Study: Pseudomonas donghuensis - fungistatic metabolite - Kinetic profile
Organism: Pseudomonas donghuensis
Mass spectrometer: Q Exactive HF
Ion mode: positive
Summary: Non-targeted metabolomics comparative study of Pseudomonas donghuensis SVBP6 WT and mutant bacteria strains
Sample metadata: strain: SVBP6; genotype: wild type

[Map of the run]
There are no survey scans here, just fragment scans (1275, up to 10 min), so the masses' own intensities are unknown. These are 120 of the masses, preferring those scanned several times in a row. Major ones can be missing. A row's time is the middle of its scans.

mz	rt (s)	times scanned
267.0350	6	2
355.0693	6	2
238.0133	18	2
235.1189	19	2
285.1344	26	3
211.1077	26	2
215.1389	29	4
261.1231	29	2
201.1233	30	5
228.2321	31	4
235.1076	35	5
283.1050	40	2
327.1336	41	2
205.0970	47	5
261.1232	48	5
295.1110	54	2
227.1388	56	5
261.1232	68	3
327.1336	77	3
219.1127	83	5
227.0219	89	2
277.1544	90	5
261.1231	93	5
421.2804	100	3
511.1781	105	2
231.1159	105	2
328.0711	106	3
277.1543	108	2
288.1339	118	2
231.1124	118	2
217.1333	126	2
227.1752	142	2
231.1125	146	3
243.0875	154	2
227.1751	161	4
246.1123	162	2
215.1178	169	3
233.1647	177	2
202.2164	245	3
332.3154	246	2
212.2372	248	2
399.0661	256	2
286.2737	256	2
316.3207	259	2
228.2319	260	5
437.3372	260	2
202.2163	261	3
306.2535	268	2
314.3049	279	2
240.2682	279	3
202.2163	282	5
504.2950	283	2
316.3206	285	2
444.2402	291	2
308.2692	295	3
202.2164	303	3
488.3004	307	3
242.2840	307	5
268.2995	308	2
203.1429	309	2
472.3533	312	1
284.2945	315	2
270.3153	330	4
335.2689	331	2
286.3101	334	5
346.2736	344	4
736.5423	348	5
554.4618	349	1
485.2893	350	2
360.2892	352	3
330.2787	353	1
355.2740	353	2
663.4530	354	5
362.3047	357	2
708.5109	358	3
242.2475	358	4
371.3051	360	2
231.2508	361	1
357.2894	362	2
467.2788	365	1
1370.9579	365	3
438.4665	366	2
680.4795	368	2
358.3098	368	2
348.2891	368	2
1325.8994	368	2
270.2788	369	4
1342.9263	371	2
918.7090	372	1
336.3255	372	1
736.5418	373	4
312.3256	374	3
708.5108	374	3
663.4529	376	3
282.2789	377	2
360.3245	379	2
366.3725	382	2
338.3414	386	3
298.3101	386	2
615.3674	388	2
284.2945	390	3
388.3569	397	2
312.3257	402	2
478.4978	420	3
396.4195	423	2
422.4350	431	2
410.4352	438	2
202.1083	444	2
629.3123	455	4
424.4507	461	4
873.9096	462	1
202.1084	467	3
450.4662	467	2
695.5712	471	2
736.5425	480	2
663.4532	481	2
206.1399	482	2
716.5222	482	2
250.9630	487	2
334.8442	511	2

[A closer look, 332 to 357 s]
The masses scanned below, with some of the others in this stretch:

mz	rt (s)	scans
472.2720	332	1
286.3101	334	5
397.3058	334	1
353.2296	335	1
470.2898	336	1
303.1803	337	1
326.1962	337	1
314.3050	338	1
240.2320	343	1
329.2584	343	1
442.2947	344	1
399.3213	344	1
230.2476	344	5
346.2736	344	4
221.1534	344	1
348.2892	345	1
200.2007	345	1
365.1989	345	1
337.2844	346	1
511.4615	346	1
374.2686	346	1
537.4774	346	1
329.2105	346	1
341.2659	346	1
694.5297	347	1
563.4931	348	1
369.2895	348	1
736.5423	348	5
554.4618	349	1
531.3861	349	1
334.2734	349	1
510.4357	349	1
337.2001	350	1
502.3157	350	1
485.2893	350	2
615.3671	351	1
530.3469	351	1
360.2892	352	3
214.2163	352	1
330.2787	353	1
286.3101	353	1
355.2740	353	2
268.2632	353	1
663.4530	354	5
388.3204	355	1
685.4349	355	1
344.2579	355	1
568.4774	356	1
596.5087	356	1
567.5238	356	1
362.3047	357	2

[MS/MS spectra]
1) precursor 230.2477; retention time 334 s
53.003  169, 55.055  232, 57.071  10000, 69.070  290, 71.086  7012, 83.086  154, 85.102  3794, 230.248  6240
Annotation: Ion formula C14H32NO+; adduct and structure open.
Peak assignments:
230.248 C14H32NO+ (precursor)
85.102 C6H13+
71.086 C5H11+
57.071 C4H9+

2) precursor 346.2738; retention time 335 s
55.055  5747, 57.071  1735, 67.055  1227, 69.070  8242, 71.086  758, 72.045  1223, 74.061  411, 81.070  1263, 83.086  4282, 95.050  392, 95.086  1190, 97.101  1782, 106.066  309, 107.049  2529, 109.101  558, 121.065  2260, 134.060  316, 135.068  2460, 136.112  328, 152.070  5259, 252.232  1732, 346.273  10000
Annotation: Ion formula C22H36NO2+; adduct and structure open.
Peak assignments:
346.273 C22H36NO2+ (precursor)
252.232 C16H30NO+
152.070 C8H10NO2+
135.068 C8H9NO+•
121.065 C8H9O+
109.101 C8H13+
107.049 C7H7O+
97.101 C7H13+
95.086 C7H11+
95.050 C6H7O+
83.086 C6H11+
81.070 C6H9+
74.061 C3H8NO+
72.045 C3H6NO+
71.086 C5H11+
69.070 C5H9+
67.055 C5H7+
57.071 C4H9+
55.055 C4H7+

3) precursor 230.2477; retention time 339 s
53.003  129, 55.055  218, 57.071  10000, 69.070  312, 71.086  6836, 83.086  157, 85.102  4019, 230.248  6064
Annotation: Ion formula C14H32NO+; adduct and structure open.
Peak assignments:
230.248 C14H32NO+ (precursor)
85.102 C6H13+
71.086 C5H11+
57.071 C4H9+

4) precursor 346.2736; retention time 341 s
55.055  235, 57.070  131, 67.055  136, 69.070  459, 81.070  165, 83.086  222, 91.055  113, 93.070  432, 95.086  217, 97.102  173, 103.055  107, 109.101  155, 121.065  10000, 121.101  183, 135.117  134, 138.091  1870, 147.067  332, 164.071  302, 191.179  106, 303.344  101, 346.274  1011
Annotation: Ion formula C22H36NO2+; adduct and structure open. Class: Phenols.
Peak assignments:
346.274 C22H36NO2+ (precursor)
138.091 C8H12NO+
121.065 C8H9O+
93.070 C7H9+
69.070 C5H9+

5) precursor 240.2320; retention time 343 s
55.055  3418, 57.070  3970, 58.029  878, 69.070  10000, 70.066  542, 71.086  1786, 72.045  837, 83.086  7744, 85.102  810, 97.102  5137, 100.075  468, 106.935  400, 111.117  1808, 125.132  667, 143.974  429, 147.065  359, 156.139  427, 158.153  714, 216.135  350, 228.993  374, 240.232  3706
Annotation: Ion formula C15H30NO+; adduct and structure open.
Peak assignments:
240.232 C15H30NO+ (precursor)
158.153 C9H20NO+
156.139 C9H18NO+
125.132 C9H17+
111.117 C8H15+
100.075 C5H10NO+
97.102 C7H13+
85.102 C6H13+
83.086 C6H11+
72.045 C3H6NO+
71.086 C5H11+
70.066 C4H8N+
69.070 C5H9+
58.029 C2H4NO+
57.070 C4H9+
55.055 C4H7+

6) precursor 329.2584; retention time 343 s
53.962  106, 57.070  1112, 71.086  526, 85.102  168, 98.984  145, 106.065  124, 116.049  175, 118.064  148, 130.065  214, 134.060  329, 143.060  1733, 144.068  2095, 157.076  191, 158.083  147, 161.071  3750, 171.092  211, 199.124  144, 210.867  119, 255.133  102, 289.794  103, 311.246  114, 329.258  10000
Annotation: Tentative composition C21H33N2O+.
Peak assignments:
329.258 C21H33N2O+ (precursor)
171.092 C11H11N2+
161.071 C9H9N2O+
157.076 C10H9N2+
144.068 C9H8N2+•
143.060 C9H7N2+
134.060 C8H8NO+
130.065 C9H8N+
116.049 C8H6N+
85.102 C6H13+
71.086 C5H11+
57.070 C4H9+

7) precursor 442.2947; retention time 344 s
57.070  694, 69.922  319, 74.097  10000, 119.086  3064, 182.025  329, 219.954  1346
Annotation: Tentative formulas, best first: C27H40NO4+ 0.85. Top candidate: [M+H]+ of C27H39NO4. Assuming C27H40NO4+: fragment formulas: 119.086 C9H11+, 74.097 C4H12N+, 57.070 C4H9+.

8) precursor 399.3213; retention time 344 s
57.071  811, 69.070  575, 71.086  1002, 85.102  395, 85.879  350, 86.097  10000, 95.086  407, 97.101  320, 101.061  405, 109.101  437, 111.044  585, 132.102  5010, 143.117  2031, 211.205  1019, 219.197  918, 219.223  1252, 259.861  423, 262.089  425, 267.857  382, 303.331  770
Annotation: Ion C22H43N2O4+, likely [M+H]+ of C22H42N2O4; structure open.
Peak assignments:
219.197 C12H27O3+
211.205 C14H27O+
143.117 C7H15N2O+
132.102 C6H14NO2+
111.044 C6H7O2+
109.101 C8H13+
95.086 C7H11+
86.097 C5H12N+
71.086 C5H11+
69.070 C5H9+
57.071 C4H9+

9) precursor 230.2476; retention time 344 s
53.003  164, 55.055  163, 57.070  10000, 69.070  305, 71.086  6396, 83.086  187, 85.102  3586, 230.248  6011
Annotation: Ion formula C14H32NO+; adduct and structure open.
Peak assignments:
230.248 C14H32NO+ (precursor)
85.102 C6H13+
71.086 C5H11+
57.070 C4H9+

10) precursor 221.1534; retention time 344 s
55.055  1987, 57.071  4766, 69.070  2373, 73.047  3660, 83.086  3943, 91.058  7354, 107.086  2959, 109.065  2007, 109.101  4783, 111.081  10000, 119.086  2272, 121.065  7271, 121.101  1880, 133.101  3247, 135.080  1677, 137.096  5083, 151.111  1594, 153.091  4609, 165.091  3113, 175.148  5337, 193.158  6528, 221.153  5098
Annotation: Ion formula C14H21O2+; adduct and structure open.
Peak assignments:
221.153 C14H21O2+ (precursor)
193.158 C13H21O+
175.148 C13H19+
165.091 C10H13O2+
153.091 C9H13O2+
151.111 C10H15O+
137.096 C9H13O+
135.080 C9H11O+
133.101 C10H13+
121.101 C9H13+
121.065 C8H9O+
119.086 C9H11+
111.081 C7H11O+
109.101 C8H13+
109.065 C7H9O+
107.086 C8H11+
83.086 C6H11+
69.070 C5H9+
57.071 C4H9+
55.055 C4H7+

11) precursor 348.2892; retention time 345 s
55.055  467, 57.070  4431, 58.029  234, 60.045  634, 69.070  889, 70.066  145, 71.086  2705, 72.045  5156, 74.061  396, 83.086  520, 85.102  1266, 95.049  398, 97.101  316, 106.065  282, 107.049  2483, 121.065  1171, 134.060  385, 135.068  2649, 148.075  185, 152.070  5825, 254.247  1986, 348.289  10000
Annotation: Ion formula C22H38NO2+; adduct and structure open.
Peak assignments:
348.289 C22H38NO2+ (precursor)
254.247 C16H32NO+
152.070 C8H10NO2+
135.068 C8H9NO+•
134.060 C8H8NO+
121.065 C8H9O+
107.049 C7H7O+
106.065 C7H8N+
97.101 C7H13+
95.049 C6H7O+
85.102 C6H13+
83.086 C6H11+
74.061 C3H8NO+
72.045 C3H6NO+
71.086 C5H11+
69.070 C5H9+
60.045 C2H6NO+
58.029 C2H4NO+
57.070 C4H9+
55.055 C4H7+

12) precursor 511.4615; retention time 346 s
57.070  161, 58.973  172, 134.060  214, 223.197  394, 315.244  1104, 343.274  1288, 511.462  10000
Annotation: Tentative composition C34H59N2O+.
Peak assignments:
511.462 C34H59N2O+ (precursor)
343.274 C22H35N2O+
315.244 C20H31N2O+
134.060 C8H8NO+
57.070 C4H9+

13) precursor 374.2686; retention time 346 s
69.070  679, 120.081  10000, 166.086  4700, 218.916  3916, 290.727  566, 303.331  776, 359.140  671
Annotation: Ion C23H36NO3+, likely [M+H]+ of C23H35NO3; structure open.
Peak assignments:
166.086 C9H12NO2+
120.081 C8H10N+
69.070 C5H9+

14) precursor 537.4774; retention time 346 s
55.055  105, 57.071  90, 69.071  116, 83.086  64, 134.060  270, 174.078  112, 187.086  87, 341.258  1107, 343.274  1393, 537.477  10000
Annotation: Formula only (level 4): C36H60N2O, [M+H]+.
Peak assignments:
537.477 C36H61N2O+ (precursor)
343.274 C22H35N2O+
341.258 C22H33N2O+
187.086 C11H11N2O+
134.060 C8H8NO+
83.086 C6H11+
69.071 C5H9+
57.071 C4H9+
55.055 C4H7+

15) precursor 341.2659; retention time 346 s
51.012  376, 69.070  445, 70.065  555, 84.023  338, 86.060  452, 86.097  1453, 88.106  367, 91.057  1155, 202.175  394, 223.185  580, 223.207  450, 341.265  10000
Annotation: By mass alone: 86.097 C5H12N+, 86.060 C4H8NO+, 70.065 C4H8N+, 69.070 C5H9+. Commonly read as 86.097 (leucine or isoleucine immonium), 70.065 (proline immonium), though other structures fit.

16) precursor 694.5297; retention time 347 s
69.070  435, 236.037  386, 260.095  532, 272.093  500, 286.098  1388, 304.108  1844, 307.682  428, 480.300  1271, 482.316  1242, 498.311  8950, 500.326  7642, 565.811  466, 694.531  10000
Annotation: Tentative formulas, best first: C46H68N3O2+ 0.35.

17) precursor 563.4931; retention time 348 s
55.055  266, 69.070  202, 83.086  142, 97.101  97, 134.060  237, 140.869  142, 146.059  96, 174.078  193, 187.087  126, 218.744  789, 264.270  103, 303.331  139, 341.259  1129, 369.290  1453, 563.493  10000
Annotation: By mass alone: 97.101 C7H13+, 69.070 C5H9+.

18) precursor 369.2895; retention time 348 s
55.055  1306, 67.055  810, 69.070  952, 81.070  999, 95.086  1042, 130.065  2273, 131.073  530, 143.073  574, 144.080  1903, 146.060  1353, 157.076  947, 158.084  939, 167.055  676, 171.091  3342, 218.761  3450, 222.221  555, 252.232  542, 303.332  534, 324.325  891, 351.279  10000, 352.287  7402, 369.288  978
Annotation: Tentative composition C24H37N2O+.
Peak assignments:
369.288 C24H37N2O+ (precursor)
352.287 C24H36N2+•
351.279 C24H35N2+
252.232 C16H30NO+
222.221 C15H28N+
171.091 C11H11N2+
157.076 C10H9N2+
146.060 C9H8NO+
144.080 C10H10N+
130.065 C9H8N+
95.086 C7H11+
81.070 C6H9+
69.070 C5H9+
67.055 C5H7+
55.055 C4H7+

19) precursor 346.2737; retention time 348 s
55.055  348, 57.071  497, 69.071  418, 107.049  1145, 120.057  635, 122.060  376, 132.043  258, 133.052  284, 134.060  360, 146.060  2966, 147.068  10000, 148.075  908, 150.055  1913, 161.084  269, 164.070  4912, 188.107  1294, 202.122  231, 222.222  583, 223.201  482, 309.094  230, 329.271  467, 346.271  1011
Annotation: Ion formula C22H36NO2+; adduct and structure open.
Peak assignments:
346.271 C22H36NO2+ (precursor)
222.222 C15H28N+
188.107 C12H14NO+
164.070 C9H10NO2+
150.055 C8H8NO2+
148.075 C9H10NO+
147.068 C9H9NO+•
146.060 C9H8NO+
107.049 C7H7O+
69.071 C5H9+
57.071 C4H9+

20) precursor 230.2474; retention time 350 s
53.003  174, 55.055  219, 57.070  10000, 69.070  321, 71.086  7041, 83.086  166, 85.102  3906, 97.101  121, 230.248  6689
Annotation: Ion formula C14H32NO+; adduct and structure open.
Peak assignments:
230.248 C14H32NO+ (precursor)
85.102 C6H13+
71.086 C5H11+
57.070 C4H9+

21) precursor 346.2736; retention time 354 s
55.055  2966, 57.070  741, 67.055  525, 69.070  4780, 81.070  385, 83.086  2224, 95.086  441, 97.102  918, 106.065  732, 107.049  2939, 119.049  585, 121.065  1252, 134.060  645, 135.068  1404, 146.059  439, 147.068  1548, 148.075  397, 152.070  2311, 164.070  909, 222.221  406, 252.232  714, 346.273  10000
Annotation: Ion formula C22H36NO2+; adduct and structure open.
Peak assignments:
346.273 C22H36NO2+ (precursor)
252.232 C16H30NO+
164.070 C9H10NO2+
152.070 C8H10NO2+
148.075 C9H10NO+
147.068 C9H9NO+•
146.059 C9H8NO+
135.068 C8H9NO+•
134.060 C8H8NO+
121.065 C8H9O+
119.049 C8H7O+
107.049 C7H7O+
106.065 C7H8N+
97.102 C7H13+
95.086 C7H11+
83.086 C6H11+
81.070 C6H9+
69.070 C5H9+
67.055 C5H7+
57.070 C4H9+
55.055 C4H7+

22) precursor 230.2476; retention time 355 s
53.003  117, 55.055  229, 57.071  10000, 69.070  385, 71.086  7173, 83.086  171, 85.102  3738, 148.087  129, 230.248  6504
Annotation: Ion formula C14H32NO+; adduct and structure open.
Peak assignments:
230.248 C14H32NO+ (precursor)
85.102 C6H13+
71.086 C5H11+
57.071 C4H9+

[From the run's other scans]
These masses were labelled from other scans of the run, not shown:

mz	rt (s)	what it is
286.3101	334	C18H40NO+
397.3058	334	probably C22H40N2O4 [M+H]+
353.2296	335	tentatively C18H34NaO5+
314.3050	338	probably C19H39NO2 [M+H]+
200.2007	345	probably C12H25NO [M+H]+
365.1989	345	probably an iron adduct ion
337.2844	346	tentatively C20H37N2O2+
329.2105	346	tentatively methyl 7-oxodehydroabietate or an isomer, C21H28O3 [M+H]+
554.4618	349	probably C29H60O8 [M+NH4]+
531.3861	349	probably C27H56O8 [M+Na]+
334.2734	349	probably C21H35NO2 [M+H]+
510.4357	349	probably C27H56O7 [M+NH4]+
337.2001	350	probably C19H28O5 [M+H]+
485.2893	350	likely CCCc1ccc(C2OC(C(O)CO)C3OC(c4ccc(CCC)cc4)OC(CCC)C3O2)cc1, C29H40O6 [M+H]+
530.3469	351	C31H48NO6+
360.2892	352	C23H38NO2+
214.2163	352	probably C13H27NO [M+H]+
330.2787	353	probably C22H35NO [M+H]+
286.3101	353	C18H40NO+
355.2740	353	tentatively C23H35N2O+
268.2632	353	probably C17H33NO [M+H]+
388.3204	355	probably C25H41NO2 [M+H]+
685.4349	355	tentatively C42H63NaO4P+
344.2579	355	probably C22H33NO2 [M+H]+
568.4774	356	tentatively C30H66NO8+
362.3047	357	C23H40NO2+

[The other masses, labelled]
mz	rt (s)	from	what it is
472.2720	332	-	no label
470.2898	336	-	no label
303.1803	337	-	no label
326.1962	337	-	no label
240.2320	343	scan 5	C15H30NO+
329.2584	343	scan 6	tentatively C21H33N2O+
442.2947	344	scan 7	no label
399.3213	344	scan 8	probably C22H42N2O4 [M+H]+
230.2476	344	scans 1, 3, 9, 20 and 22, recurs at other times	C14H32NO+ (perhaps background, or a peak's tail)
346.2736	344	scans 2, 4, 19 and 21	C22H36NO2+
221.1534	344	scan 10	C14H21O2+
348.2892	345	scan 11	C22H38NO2+
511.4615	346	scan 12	tentatively C34H59N2O+
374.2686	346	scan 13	probably C23H35NO3 [M+H]+
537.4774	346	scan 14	probably C36H60N2O [M+H]+
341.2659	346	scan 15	no label
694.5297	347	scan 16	no label
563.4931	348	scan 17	no label
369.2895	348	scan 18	tentatively C24H37N2O+
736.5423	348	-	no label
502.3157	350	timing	probably [M+NH4]+ of the molecule that gives 485.2893 (C29H40O6)
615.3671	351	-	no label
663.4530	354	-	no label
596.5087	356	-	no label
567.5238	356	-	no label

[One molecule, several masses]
- At 350 s, 2 masses probably come from one molecule, likely CCCc1ccc(C2OC(C(O)CO)C3OC(c4ccc(CCC)cc4)OC(CCC)C3O2)cc1 (C29H40O6): 485.2893 [M+H]+ and 502.3157 [M+NH4]+.